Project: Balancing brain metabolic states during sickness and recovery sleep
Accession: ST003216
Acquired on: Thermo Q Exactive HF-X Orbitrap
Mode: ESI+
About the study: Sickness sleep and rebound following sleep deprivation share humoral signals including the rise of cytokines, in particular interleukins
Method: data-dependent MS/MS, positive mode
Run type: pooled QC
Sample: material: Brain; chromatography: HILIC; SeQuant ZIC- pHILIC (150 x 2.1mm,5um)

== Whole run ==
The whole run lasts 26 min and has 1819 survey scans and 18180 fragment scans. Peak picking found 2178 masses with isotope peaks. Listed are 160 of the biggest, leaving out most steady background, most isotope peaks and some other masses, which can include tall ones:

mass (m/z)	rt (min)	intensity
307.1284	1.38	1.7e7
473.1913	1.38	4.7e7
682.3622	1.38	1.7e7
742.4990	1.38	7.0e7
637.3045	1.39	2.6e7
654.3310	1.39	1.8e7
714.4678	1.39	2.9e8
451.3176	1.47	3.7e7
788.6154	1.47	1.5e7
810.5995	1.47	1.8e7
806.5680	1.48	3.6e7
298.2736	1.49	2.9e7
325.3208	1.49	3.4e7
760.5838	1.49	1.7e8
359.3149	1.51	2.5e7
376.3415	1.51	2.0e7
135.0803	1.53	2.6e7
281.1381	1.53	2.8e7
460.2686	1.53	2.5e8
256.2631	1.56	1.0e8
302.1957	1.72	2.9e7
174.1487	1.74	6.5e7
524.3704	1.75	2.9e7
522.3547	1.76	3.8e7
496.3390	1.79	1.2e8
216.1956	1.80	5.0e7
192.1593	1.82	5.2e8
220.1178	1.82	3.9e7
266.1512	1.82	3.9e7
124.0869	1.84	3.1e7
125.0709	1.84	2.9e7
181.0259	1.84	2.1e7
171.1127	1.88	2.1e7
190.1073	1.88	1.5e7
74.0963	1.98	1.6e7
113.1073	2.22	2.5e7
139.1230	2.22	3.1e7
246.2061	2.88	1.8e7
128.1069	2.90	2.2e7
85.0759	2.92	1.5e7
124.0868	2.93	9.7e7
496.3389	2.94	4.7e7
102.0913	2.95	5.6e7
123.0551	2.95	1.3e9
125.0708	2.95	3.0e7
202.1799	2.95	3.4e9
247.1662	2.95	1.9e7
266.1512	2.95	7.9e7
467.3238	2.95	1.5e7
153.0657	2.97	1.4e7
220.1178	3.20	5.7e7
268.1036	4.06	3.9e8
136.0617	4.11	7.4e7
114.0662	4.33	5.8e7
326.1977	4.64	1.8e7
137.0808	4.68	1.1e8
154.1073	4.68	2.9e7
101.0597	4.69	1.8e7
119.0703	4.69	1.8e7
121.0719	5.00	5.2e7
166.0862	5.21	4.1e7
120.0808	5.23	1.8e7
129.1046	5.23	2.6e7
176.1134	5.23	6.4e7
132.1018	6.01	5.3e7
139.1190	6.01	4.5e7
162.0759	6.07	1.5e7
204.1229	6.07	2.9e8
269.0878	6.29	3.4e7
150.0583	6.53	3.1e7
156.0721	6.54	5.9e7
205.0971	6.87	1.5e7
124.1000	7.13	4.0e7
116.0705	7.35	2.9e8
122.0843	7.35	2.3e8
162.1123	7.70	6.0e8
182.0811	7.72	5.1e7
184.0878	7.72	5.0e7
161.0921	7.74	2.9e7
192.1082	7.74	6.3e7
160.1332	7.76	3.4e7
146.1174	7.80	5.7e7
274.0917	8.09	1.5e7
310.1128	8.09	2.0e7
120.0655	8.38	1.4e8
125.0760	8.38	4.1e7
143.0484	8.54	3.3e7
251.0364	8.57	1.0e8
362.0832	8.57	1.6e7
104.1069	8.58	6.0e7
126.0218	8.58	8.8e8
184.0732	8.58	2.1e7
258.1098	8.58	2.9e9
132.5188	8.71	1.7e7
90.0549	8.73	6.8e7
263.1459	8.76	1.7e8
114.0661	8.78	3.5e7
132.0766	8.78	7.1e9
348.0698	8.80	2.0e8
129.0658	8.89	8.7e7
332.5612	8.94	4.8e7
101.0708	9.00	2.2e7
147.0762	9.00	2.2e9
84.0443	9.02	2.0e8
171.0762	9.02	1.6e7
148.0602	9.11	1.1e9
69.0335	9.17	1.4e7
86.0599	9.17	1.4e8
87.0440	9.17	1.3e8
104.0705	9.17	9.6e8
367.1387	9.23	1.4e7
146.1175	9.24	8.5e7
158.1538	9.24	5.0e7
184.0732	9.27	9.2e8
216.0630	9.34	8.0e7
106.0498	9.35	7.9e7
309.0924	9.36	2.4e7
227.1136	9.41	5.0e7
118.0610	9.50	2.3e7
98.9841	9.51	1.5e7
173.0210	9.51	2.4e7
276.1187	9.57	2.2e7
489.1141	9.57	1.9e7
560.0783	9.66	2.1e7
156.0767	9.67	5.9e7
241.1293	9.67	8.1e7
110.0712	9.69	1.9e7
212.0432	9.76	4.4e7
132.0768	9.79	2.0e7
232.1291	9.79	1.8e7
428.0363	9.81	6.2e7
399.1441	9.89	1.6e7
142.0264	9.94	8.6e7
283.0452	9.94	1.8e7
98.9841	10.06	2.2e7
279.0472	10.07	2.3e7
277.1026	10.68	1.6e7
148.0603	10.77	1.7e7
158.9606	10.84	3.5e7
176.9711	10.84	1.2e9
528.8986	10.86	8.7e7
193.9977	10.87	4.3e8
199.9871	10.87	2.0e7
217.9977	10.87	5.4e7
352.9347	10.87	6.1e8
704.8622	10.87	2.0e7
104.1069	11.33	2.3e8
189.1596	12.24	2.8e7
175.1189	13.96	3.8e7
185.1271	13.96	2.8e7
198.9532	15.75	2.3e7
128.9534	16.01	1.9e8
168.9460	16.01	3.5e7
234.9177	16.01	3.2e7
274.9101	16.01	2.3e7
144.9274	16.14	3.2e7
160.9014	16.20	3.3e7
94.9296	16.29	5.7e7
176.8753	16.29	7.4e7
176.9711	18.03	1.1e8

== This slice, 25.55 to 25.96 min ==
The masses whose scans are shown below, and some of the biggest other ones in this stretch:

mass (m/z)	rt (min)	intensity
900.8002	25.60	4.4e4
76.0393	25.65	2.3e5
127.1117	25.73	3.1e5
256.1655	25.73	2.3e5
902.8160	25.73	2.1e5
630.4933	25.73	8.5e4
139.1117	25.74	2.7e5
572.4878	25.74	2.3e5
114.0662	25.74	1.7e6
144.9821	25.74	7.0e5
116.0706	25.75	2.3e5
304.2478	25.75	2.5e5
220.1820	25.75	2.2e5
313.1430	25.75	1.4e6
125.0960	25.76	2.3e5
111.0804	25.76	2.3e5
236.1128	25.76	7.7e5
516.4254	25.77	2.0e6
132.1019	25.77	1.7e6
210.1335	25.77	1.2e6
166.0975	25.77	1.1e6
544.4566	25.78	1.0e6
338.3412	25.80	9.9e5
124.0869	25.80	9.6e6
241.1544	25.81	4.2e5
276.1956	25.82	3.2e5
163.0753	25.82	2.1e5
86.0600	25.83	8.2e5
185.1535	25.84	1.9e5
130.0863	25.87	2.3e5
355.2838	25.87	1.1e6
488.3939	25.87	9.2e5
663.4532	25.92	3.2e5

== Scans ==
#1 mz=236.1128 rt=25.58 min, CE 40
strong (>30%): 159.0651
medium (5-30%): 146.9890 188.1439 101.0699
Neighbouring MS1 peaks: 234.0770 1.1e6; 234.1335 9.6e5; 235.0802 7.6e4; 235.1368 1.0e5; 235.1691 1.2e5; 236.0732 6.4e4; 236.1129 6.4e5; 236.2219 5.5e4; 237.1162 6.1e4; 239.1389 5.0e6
Tentatively triacetin, CC(=O)OCC(COC(C)=O)OC(C)=O or a related isomer (C9H14O6, [M+NH4]+). Confidence 0.52.
Fragment ions:
159.0651 = C7H11O4+ (C2H7NO2 lost)
Candidates for C9H14O6 [M+NH4]+, with the chance of each:
triacetin, CC(=O)OCC(COC(C)=O)OC(C)=O: 41%
none of these: 59%

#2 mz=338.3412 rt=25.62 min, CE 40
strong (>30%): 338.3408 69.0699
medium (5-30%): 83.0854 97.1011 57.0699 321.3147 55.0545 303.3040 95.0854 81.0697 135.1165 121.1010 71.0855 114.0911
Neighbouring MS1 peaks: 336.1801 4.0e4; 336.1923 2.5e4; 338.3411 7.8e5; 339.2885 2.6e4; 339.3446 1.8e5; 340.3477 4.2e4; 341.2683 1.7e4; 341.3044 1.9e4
C22H44NO+; most likely C22H43NO as [M+H]+. No structure assigned. Confidence 0.91. Class: Fatty Acyls.
Fragment ions:
338.3408 = C22H44NO+ precursor
321.3147 = C22H41O+ (NH3 lost)
303.3040 = C22H39+ (H2O + NH3 lost)
135.1165 = C10H15+
121.1010 = C9H13+
114.0911 = C6H12NO+
97.1011 = C7H13+
95.0854 = C7H11+
83.0854 = C6H11+
81.0697 = C6H9+
71.0855 = C5H11+
69.0699 = C5H9+
57.0699 = C4H9+
55.0545 = C4H7+

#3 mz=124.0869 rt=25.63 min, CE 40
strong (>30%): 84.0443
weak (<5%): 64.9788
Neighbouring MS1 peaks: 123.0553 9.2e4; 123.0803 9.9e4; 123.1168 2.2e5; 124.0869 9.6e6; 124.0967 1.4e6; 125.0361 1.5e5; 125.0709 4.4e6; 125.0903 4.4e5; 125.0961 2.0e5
Ion formula probably C6H10N3+. Much of the strong signal is not assigned to this ion.

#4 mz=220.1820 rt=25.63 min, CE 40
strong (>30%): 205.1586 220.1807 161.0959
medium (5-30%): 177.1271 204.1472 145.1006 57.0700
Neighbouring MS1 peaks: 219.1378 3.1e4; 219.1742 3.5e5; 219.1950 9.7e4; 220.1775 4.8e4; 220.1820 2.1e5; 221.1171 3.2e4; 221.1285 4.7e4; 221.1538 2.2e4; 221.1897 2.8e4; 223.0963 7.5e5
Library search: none. No confident formula. By mass alone: 145.1006 C11H13+, 57.0700 C4H9+.

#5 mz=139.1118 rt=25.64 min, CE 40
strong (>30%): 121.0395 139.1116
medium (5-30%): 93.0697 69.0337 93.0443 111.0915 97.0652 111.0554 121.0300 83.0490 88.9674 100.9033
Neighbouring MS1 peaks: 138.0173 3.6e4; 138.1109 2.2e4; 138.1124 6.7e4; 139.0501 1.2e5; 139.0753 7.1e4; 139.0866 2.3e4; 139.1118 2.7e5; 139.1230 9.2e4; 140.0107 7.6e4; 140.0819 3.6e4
The ion is C9H15O+. The spectrum may be mixed.

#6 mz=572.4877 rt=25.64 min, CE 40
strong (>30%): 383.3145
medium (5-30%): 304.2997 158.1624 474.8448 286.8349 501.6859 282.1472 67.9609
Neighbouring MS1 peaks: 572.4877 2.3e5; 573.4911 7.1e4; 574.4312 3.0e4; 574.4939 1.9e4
The ion is C33H66NO6+. Confidence 0.94. Class: Glycerolipids.
Fragment ions:
383.3145 = C23H43O4+ (C10H23NO2 lost)
304.2997 = C21H38N+

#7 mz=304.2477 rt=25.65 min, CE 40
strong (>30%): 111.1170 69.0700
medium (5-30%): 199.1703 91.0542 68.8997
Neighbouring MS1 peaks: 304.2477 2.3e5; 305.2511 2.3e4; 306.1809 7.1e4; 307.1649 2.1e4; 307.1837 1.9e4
[M+NH4]+ of C16H30O4, probably 2,2,4-Trimethyl-1,3-pentadienol diisobutyrate, CC(C)C(=O)OCC(C)(C)C(OC(=O)C(C)C)C(C)C. Confidence 0.75.
Fragment ions:
111.1170 = C8H15+ (C8H19NO4 lost)
91.0542 = C7H7+
69.0700 = C5H9+
Candidates for C16H30O4 [M+NH4]+, with the chance of each:
2,2,4-Trimethyl-1,3-pentadienol diisobutyrate, CC(C)C(=O)OCC(C)(C)C(OC(=O)C(C)C)C(C)C: 75%
(3-butanoyloxy-2,2,4-trimethylpentyl) butanoate, CCCC(=O)OCC(C)(C)C(OC(=O)CCC)C(C)C: 8%
2,4,4-trimethylpentane-1,3-diyl bis(2-methylpropanoate), CC(C)C(=O)OCC(C)C(OC(=O)C(C)C)C(C)(C)C: 3%
none of these: 14%

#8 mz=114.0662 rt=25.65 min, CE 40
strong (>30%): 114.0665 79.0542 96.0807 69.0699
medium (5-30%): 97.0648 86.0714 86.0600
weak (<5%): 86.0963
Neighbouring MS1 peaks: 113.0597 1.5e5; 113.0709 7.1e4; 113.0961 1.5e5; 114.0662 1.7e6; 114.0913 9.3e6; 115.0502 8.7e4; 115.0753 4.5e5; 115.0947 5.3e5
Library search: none. No confident formula. By mass alone: 97.0648 C6H9O+, 86.0714 C3H8N3+, 86.0600 C4H8NO+, 69.0699 C5H9+. The spectrum may be mixed.

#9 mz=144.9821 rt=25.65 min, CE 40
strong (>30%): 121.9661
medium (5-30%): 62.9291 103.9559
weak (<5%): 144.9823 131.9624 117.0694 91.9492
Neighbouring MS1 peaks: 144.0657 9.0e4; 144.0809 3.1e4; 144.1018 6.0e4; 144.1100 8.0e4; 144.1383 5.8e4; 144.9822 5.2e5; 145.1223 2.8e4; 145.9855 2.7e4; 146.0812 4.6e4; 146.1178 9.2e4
Likely inorganic or metal-containing ion. Confidence 0.80.

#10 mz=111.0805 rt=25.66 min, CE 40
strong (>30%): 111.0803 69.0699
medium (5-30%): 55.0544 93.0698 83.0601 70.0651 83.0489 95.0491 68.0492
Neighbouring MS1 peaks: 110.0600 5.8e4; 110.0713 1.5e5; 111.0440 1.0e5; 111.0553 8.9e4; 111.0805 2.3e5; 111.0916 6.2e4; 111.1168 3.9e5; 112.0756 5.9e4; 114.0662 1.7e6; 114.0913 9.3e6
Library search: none. No confident formula. Neutral losses: C2H2O to 69.0699. By mass alone: 95.0491 C6H7O+, 93.0698 C7H9+, 83.0601 C4H7N2+, 83.0489 C5H7O+, 70.0651 C4H8N+, 69.0699 C5H9+, 68.0492 C4H6N+, 55.0544 C4H7+. The spectrum may be mixed.

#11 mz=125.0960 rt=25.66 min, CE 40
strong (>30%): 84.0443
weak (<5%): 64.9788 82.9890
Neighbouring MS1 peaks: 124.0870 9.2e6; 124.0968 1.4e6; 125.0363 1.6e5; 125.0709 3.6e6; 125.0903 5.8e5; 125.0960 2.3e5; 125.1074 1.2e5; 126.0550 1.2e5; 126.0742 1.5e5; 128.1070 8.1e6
Ion formula probably C8H13O+. The spectrum may be mixed.

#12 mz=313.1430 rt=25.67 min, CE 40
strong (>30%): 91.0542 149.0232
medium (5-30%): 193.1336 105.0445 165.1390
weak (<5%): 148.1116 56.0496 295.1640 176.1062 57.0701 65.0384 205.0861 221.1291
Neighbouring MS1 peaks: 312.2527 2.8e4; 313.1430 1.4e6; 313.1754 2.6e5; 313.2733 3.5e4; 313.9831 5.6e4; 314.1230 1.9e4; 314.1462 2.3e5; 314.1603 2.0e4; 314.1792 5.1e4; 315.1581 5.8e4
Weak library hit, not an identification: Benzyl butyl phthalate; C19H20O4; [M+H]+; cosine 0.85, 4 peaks. No confident formula. By mass alone: 165.1390 C10H17N2+, 105.0445 C6H5N2+, 91.0542 C7H7+.

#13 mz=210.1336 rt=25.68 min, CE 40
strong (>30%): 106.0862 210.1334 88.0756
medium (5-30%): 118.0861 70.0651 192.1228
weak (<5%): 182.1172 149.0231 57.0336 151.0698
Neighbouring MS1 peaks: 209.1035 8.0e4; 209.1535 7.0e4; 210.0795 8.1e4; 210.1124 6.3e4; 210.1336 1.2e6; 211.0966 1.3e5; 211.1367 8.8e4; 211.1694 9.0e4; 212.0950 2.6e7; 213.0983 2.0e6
Likely bis-tris, OCCN(CCO)C(CO)(CO)CO or a close isomer (C8H19NO5, [M+H]+). Confidence 0.81. Class: Organonitrogen compounds.
Fragment ions:
210.1334 = C8H20NO5+ precursor
192.1228 = C8H18NO4+ (H2O lost)
118.0861 = C5H12NO2+ (C3H8O3 lost)
106.0862 = C4H12NO2+ (C4H8O3 lost)
88.0756 = C4H10NO+ (C4H10O4 lost)
70.0651 = C4H8N+
Candidates for C8H19NO5 [M+H]+, with the chance of each:
bis-tris, OCCN(CCO)C(CO)(CO)CO: 44%
none of these: 56%

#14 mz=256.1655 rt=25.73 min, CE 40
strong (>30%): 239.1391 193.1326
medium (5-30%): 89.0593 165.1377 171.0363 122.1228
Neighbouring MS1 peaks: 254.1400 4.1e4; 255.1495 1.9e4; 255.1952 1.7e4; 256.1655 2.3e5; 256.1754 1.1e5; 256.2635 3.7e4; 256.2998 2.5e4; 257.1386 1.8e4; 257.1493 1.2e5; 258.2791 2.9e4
C12H22N3O3+; most likely C12H18N2O3 as [M+NH4]+. No structure assigned. Confidence 0.90.
Fragment ions:
239.1391 = C12H19N2O3+ (NH3 lost)
193.1326 = C11H17N2O+ (CH5NO2 lost)
165.1377 = C10H17N2+ (C2H5NO3 lost)

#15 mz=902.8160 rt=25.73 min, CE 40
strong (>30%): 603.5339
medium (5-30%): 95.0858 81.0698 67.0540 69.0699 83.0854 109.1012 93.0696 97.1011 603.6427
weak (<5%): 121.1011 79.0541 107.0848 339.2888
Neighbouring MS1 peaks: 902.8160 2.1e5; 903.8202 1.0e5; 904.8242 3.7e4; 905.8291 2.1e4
Lipid: TG 54:3 (C57H104O6, [M+NH4]+).
Fragment ions:
603.6427 = C42H83O+
603.5339 = C39H71O4+
121.1011 = C9H13+
109.1012 = C8H13+
97.1011 = C7H13+
95.0858 = C7H11+
93.0696 = C7H9+
83.0854 = C6H11+
81.0698 = C6H9+
69.0699 = C5H9+
67.0540 = C5H7+

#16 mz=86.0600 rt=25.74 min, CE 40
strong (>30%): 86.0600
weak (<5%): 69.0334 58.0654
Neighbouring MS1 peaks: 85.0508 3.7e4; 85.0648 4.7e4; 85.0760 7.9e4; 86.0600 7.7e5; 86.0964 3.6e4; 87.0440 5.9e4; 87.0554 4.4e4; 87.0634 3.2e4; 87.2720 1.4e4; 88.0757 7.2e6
The ion is C4H8NO+. Possibly formed in the source. Confidence 1.00.
Fragment ions:
86.0600 = C4H8NO+ precursor
69.0334 = C4H5O+ (NH3 lost)
58.0654 = C3H8N+ (CO lost)

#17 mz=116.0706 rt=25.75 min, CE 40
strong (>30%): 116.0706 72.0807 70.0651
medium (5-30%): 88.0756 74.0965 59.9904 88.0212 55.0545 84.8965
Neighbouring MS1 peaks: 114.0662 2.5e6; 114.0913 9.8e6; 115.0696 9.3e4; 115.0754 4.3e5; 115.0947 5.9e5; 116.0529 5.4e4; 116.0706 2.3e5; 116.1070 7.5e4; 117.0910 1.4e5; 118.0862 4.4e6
The ion is C5H10NO2+. Confidence 0.99.
Fragment ions:
116.0706 = C5H10NO2+ precursor
88.0756 = C4H10NO+ (CO lost)
72.0807 = C4H10N+ (CO2 lost)
70.0651 = C4H8N+ (CH2O2 lost)
55.0545 = C4H7+ (CH3NO2 lost)
Candidates for C5H9NO2 [M+H]+, with the chance of each:
4-methyloxazinan-6-one, CC1CNOC(=O)C1: 12%
4,4-dimethyl-1,2-oxazolidin-5-one, CC1(C)CNOC1=O: 4%
none of these: 84%

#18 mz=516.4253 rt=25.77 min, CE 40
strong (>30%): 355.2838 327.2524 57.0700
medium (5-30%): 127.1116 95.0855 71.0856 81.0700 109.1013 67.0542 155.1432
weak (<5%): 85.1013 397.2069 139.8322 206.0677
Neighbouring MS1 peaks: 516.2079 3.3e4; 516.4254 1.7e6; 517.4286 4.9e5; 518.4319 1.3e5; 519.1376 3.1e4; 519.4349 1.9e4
C29H58NO6+; most likely C29H54O6 as [M+NH4]+. No structure assigned. Confidence 0.99. Class: Glycerolipids.
Fragment ions:
355.2838 = C21H39O4+ (C8H19NO2 lost)
327.2524 = C19H35O4+ (C10H23NO2 lost)
155.1432 = C10H19O+
127.1116 = C8H15O+
109.1013 = C8H13+
95.0855 = C7H11+
85.1013 = C6H13+
81.0700 = C6H9+
71.0856 = C5H11+
67.0542 = C5H7+
57.0700 = C4H9+

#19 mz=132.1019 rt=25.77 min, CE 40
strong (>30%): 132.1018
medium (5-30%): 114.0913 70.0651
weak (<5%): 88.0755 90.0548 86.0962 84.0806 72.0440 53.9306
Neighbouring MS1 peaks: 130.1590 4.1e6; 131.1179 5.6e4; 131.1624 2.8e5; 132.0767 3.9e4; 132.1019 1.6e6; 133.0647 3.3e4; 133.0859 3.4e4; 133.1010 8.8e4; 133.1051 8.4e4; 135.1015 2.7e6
Tentative: 4-(2-Hydroxyethyl)morpholine (C6H13NO2, [M+H]+), OCCN1CCOCC1, or a close isomer.
Fragment ions:
132.1018 = C6H14NO2+ precursor
114.0913 = C6H12NO+ (H2O lost)
88.0755 = C4H10NO+ (C2H4O lost)
86.0962 = C5H12N+ (CH2O2 lost)
84.0806 = C5H10N+ (CH4O2 lost)
70.0651 = C4H8N+ (C2H6O2 lost)

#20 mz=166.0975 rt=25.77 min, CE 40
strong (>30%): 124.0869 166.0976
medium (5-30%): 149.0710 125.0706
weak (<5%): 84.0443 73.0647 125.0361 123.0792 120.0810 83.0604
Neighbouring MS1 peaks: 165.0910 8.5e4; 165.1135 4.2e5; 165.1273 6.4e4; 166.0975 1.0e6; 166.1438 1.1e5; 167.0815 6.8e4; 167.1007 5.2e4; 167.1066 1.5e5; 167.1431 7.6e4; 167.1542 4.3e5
The ion is C8H12N3O+. Confidence 0.99.
Fragment ions:
166.0976 = C8H12N3O+ precursor
149.0710 = C8H9N2O+ (NH3 lost)
125.0706 = C6H9N2O+ (C2H3N lost)
124.0869 = C6H10N3+ (C2H2O lost)
84.0443 = C4H6NO+ (C4H6N2 lost)

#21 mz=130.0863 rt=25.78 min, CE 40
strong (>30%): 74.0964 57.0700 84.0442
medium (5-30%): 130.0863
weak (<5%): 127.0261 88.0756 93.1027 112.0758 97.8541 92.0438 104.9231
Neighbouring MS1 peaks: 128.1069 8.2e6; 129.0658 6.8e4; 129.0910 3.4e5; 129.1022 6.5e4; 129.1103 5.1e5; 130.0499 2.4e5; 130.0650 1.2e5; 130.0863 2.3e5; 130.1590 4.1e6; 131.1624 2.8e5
C6H12NO2+; most likely C6H11NO2 as [M+H]+. No structure assigned. Confidence 0.95.
Fragment ions:
130.0863 = C6H12NO2+ precursor
84.0442 = C4H6NO+ (C2H6O lost)
74.0964 = C4H12N+ (C2O2 lost)
57.0700 = C4H9+ (C2H3NO2 lost)
Candidates for C6H11NO2 [M+H]+, with the chance of each:
Pipecolic acid, O=C(O)C1CCCCN1: 37%
N-(2-methylpropyl)-2-oxoacetamide, CC(C)CNC(=O)C=O: 4%
none of these: 59%

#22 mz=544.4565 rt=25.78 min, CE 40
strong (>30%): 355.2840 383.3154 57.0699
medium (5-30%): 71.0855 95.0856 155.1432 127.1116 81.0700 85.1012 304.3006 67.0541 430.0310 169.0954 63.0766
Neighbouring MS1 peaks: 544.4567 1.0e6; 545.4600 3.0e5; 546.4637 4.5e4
C31H62NO6+; most likely C31H58O6 as [M+NH4]+. No structure assigned. Confidence 0.98. Class: Glycerolipids.
Fragment ions:
383.3154 = C23H43O4+ (C8H19NO2 lost)
355.2840 = C21H39O4+ (C10H23NO2 lost)
155.1432 = C10H19O+
127.1116 = C8H15O+
95.0856 = C7H11+
85.1012 = C6H13+
81.0700 = C6H9+
71.0855 = C5H11+
67.0541 = C5H7+
57.0699 = C4H9+

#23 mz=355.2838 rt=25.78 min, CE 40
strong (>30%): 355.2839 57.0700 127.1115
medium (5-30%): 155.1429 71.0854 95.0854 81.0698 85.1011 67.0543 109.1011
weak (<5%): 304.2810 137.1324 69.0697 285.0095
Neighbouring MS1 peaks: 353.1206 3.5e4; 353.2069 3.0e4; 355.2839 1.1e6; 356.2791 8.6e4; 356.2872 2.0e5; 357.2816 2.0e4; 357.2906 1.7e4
The ion is C21H39O4+. Possibly formed in the source. Confidence 0.98.
Fragment ions:
355.2839 = C21H39O4+ precursor
155.1429 = C10H19O+
137.1324 = C10H17+
127.1115 = C8H15O+
109.1011 = C8H13+
95.0854 = C7H11+
85.1011 = C6H13+
81.0698 = C6H9+
71.0854 = C5H11+
69.0697 = C5H9+
67.0543 = C5H7+
57.0700 = C4H9+

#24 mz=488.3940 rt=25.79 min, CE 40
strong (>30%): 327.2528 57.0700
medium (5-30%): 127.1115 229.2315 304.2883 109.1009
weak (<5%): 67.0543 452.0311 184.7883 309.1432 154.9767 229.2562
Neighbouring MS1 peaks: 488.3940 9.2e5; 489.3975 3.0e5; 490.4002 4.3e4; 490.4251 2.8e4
Ion formula probably C27H54NO6+.
Fragment ions:
327.2528 = C19H35O4+ (C8H19NO2 lost)
127.1115 = C8H15O+
109.1009 = C8H13+
67.0543 = C5H7+
57.0700 = C4H9+

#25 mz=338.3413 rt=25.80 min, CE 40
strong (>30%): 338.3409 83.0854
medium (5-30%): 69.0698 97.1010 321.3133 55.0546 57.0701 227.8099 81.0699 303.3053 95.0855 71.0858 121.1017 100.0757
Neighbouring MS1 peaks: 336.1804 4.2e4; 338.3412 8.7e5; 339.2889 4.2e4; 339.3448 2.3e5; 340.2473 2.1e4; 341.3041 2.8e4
[M+H]+ of FA 22:1 amide, C22H43NO; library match, given at the level the spectrum supports. Class: fatty acid amide.
Fragment ions:
338.3409 = C22H44NO+ precursor
303.3053 = C22H39+ (H2O + NH3 lost)
121.1017 = C9H13+
100.0757 = C5H10NO+
97.1010 = C7H13+
95.0855 = C7H11+
83.0854 = C6H11+
81.0699 = C6H9+
71.0858 = C5H11+
69.0698 = C5H9+
57.0701 = C4H9+
55.0546 = C4H7+

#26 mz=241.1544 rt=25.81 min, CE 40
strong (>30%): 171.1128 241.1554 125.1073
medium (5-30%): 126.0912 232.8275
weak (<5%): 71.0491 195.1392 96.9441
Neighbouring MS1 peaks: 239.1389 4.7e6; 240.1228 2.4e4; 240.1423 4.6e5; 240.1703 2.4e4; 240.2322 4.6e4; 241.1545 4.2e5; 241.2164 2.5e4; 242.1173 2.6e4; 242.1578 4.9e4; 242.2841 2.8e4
The ion is C12H21N2O3+. Confidence 0.91. Class: Carboxylic acids and derivatives.
Fragment ions:
241.1554 = C12H21N2O3+ precursor
171.1128 = C8H15N2O2+ (C4H6O lost)
126.0912 = C7H12NO+ (C5H9NO2 lost)
125.1073 = C7H13N2+ (C5H8O3 lost)
71.0491 = C4H7O+ (C8H14N2O2 lost)

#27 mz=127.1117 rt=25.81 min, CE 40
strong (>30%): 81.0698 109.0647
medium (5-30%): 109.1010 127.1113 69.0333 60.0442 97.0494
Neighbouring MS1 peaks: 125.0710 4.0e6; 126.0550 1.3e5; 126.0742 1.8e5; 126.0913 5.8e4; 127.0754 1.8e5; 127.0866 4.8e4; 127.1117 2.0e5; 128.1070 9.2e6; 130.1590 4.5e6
The ion is C8H15O+. Possibly formed in the source. Confidence 1.00.
Fragment ions:
127.1113 = C8H15O+ precursor
109.1010 = C8H13+ (H2O lost)
81.0698 = C6H9+ (C2H6O lost)
69.0333 = C4H5O+ (C4H10 lost)

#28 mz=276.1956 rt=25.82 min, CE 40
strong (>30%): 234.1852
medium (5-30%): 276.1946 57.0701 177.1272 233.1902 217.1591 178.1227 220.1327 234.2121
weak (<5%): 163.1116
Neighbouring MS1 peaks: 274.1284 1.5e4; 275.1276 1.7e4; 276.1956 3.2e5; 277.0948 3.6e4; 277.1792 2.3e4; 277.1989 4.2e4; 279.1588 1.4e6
The ion is C17H26NO2+. Confidence 0.99.
Fragment ions:
276.1946 = C17H26NO2+ precursor
234.1852 = C15H24NO+ (C2H2O lost)
233.1902 = C16H25O+ (HNCO lost)
220.1327 = C13H18NO2+ (C4H8 lost)
217.1591 = C15H21O+ (C2H5NO lost)
178.1227 = C11H16NO+ (C6H10O lost)
177.1272 = C12H17O+ (C5H9NO lost)
163.1116 = C11H15O+ (C6H11NO lost)
57.0701 = C4H9+

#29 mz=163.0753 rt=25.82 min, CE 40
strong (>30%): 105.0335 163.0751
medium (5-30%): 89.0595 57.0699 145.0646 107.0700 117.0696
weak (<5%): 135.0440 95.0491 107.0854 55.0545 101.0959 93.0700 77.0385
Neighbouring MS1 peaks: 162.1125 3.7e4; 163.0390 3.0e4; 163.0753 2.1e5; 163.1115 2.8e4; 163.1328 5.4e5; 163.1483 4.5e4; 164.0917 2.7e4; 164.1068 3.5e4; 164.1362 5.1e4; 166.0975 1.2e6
The ion is C10H11O2+. Confidence 1.00.
Fragment ions:
163.0751 = C10H11O2+ precursor
145.0646 = C10H9O+ (H2O lost)
135.0440 = C8H7O2+ (C2H4 lost)
117.0696 = C9H9+ (CH2O2 lost)
107.0854 = C8H11+ (C2O2 lost)
105.0335 = C7H5O+ (C3H6O lost)
95.0491 = C6H7O+ (C4H4O lost)
55.0545 = C4H7+ (C6H4O2 lost)
Candidates for C10H10O2 [M+H]+, with the chance of each:
Benzoylacetone, CC(=O)CC(=O)c1ccccc1: 18%
none of these: 82%

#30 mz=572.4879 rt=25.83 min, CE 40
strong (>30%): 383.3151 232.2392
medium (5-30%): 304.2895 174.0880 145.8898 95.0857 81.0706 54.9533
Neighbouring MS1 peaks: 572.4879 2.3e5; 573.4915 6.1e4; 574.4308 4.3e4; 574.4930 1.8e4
Lipid: TG 30:0 (C33H62O6, [M+NH4]+).
Fragment ions:
383.3151 = C23H43O4+ (C10H23NO2 lost)
95.0857 = C7H11+
81.0706 = C6H9+

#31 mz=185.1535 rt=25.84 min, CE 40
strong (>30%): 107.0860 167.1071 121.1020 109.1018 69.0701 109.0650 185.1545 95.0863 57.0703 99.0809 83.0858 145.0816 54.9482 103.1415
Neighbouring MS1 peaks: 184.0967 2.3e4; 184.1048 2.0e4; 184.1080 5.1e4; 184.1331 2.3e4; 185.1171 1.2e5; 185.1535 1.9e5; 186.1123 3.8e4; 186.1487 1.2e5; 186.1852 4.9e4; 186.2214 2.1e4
The ion is C11H21O2+. Confidence 0.98.
Fragment ions:
185.1545 = C11H21O2+ precursor
121.1020 = C9H13+
109.1018 = C8H13+ (C3H8O2 lost)
107.0860 = C8H11+
99.0809 = C6H11O+ (C5H10O lost)
95.0863 = C7H11+ (C4H10O2 lost)
83.0858 = C6H11+ (C5H10O2 lost)
69.0701 = C5H9+ (C6H12O2 lost)
57.0703 = C4H9+ (C7H12O2 lost)

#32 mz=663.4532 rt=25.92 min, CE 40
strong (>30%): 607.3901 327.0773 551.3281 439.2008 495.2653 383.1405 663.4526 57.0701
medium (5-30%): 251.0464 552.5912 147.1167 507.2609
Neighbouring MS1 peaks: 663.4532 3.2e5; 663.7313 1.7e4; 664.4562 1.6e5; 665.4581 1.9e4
[M+H]+ of C42H63O4P. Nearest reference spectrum Tris(2,4-di-tert-butylphenyl)phosphate, CC(C)(C)c1ccc(OP(=O)(Oc2ccc(C(C)(C)C)cc2C(C)(C)C)Oc2ccc(C(C)(C)C)cc2C(C)(C)C)c(C(C)(C)C)c1; the fit is partial, so an isomer is as likely. Class: Organic acids and derivatives > Organic phosphoric acids and derivatives.
Fragment ions:
663.4526 = C42H64O4P+ precursor
607.3901 = C38H56O4P+ (C4H8 lost)
551.3281 = C34H48O4P+ (C8H16 lost)
495.2653 = C30H40O4P+ (C12H24 lost)
383.1405 = C22H24O4P+
327.0773 = C18H16O4P+

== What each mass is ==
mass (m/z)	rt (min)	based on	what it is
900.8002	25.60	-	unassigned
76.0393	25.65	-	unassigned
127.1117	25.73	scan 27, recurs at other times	C8H15O+ (perhaps background, or a peak's tail)
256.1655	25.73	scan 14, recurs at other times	probably C12H18N2O3 [M+NH4]+ (perhaps background, or a peak's tail)
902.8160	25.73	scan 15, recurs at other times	TG 54:3, C57H104O6 [M+NH4]+ (perhaps background, or a peak's tail)
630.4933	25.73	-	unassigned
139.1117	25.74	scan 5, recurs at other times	probably C9H15O+ (the spectrum may be mixed) (perhaps background, or a peak's tail)
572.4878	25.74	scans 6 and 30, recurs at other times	TG 30:0, C33H62O6 [M+NH4]+ (perhaps background, or a peak's tail)
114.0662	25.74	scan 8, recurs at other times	unassigned (perhaps background, or a peak's tail)
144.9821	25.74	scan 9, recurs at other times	probably an inorganic or metal-containing ion (perhaps background, or a peak's tail)
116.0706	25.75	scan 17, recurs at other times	C5H10NO2+ (perhaps background, or a peak's tail)
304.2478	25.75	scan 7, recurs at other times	likely 2,2,4-Trimethyl-1,3-pentadienol diisobutyrate, C16H30O4 [M+NH4]+, usually a lab contaminant (perhaps background, or a peak's tail)
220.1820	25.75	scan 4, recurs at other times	unassigned (perhaps background, or a peak's tail)
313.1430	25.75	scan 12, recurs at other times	unassigned (perhaps background, or a peak's tail)
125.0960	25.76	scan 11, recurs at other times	tentatively C8H13O+ (the spectrum may be mixed) (perhaps background, or a peak's tail)
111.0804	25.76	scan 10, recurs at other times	unassigned (perhaps background, or a peak's tail)
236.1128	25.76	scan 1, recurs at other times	tentatively triacetin or an isomer, C9H14O6 [M+NH4]+ (perhaps background, or a peak's tail)
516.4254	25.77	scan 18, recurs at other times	probably C29H54O6 [M+NH4]+ (perhaps background, or a peak's tail)
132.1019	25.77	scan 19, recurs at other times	tentatively 4-(2-Hydroxyethyl)morpholine or an isomer, C6H13NO2 [M+H]+, usually a lab contaminant (perhaps background, or a peak's tail)
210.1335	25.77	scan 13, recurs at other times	likely bis-tris or an isomer, C8H19NO5 [M+H]+, usually a lab contaminant (perhaps background, or a peak's tail)
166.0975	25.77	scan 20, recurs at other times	C8H12N3O+ (perhaps background, or a peak's tail)
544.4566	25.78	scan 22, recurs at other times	probably C31H58O6 [M+NH4]+ (perhaps background, or a peak's tail)
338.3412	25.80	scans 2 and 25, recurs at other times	putatively FA 22:1 amide, C22H43NO [M+H]+, usually a lab contaminant (perhaps background, or a peak's tail)
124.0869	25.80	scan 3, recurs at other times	tentatively C6H10N3+ (the spectrum may be mixed) (perhaps background, or a peak's tail)
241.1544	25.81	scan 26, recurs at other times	C12H21N2O3+ (perhaps background, or a peak's tail)
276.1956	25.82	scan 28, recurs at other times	C17H26NO2+ (perhaps background, or a peak's tail)
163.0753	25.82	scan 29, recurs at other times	C10H11O2+ (perhaps background, or a peak's tail)
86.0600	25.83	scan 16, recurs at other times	C4H8NO+ (perhaps background, or a peak's tail)
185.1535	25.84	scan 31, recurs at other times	C11H21O2+ (perhaps background, or a peak's tail)
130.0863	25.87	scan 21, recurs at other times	probably C6H11NO2 [M+H]+ (perhaps background, or a peak's tail)
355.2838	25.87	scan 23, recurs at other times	C21H39O4+ (perhaps background, or a peak's tail)
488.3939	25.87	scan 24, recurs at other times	tentatively C27H54NO6+ (perhaps background, or a peak's tail)
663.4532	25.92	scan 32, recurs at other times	tentatively Tris(2,4-di-tert-butylphenyl)phosphate or an isomer, C42H63O4P [M+H]+, usually a lab contaminant (perhaps background, or a peak's tail)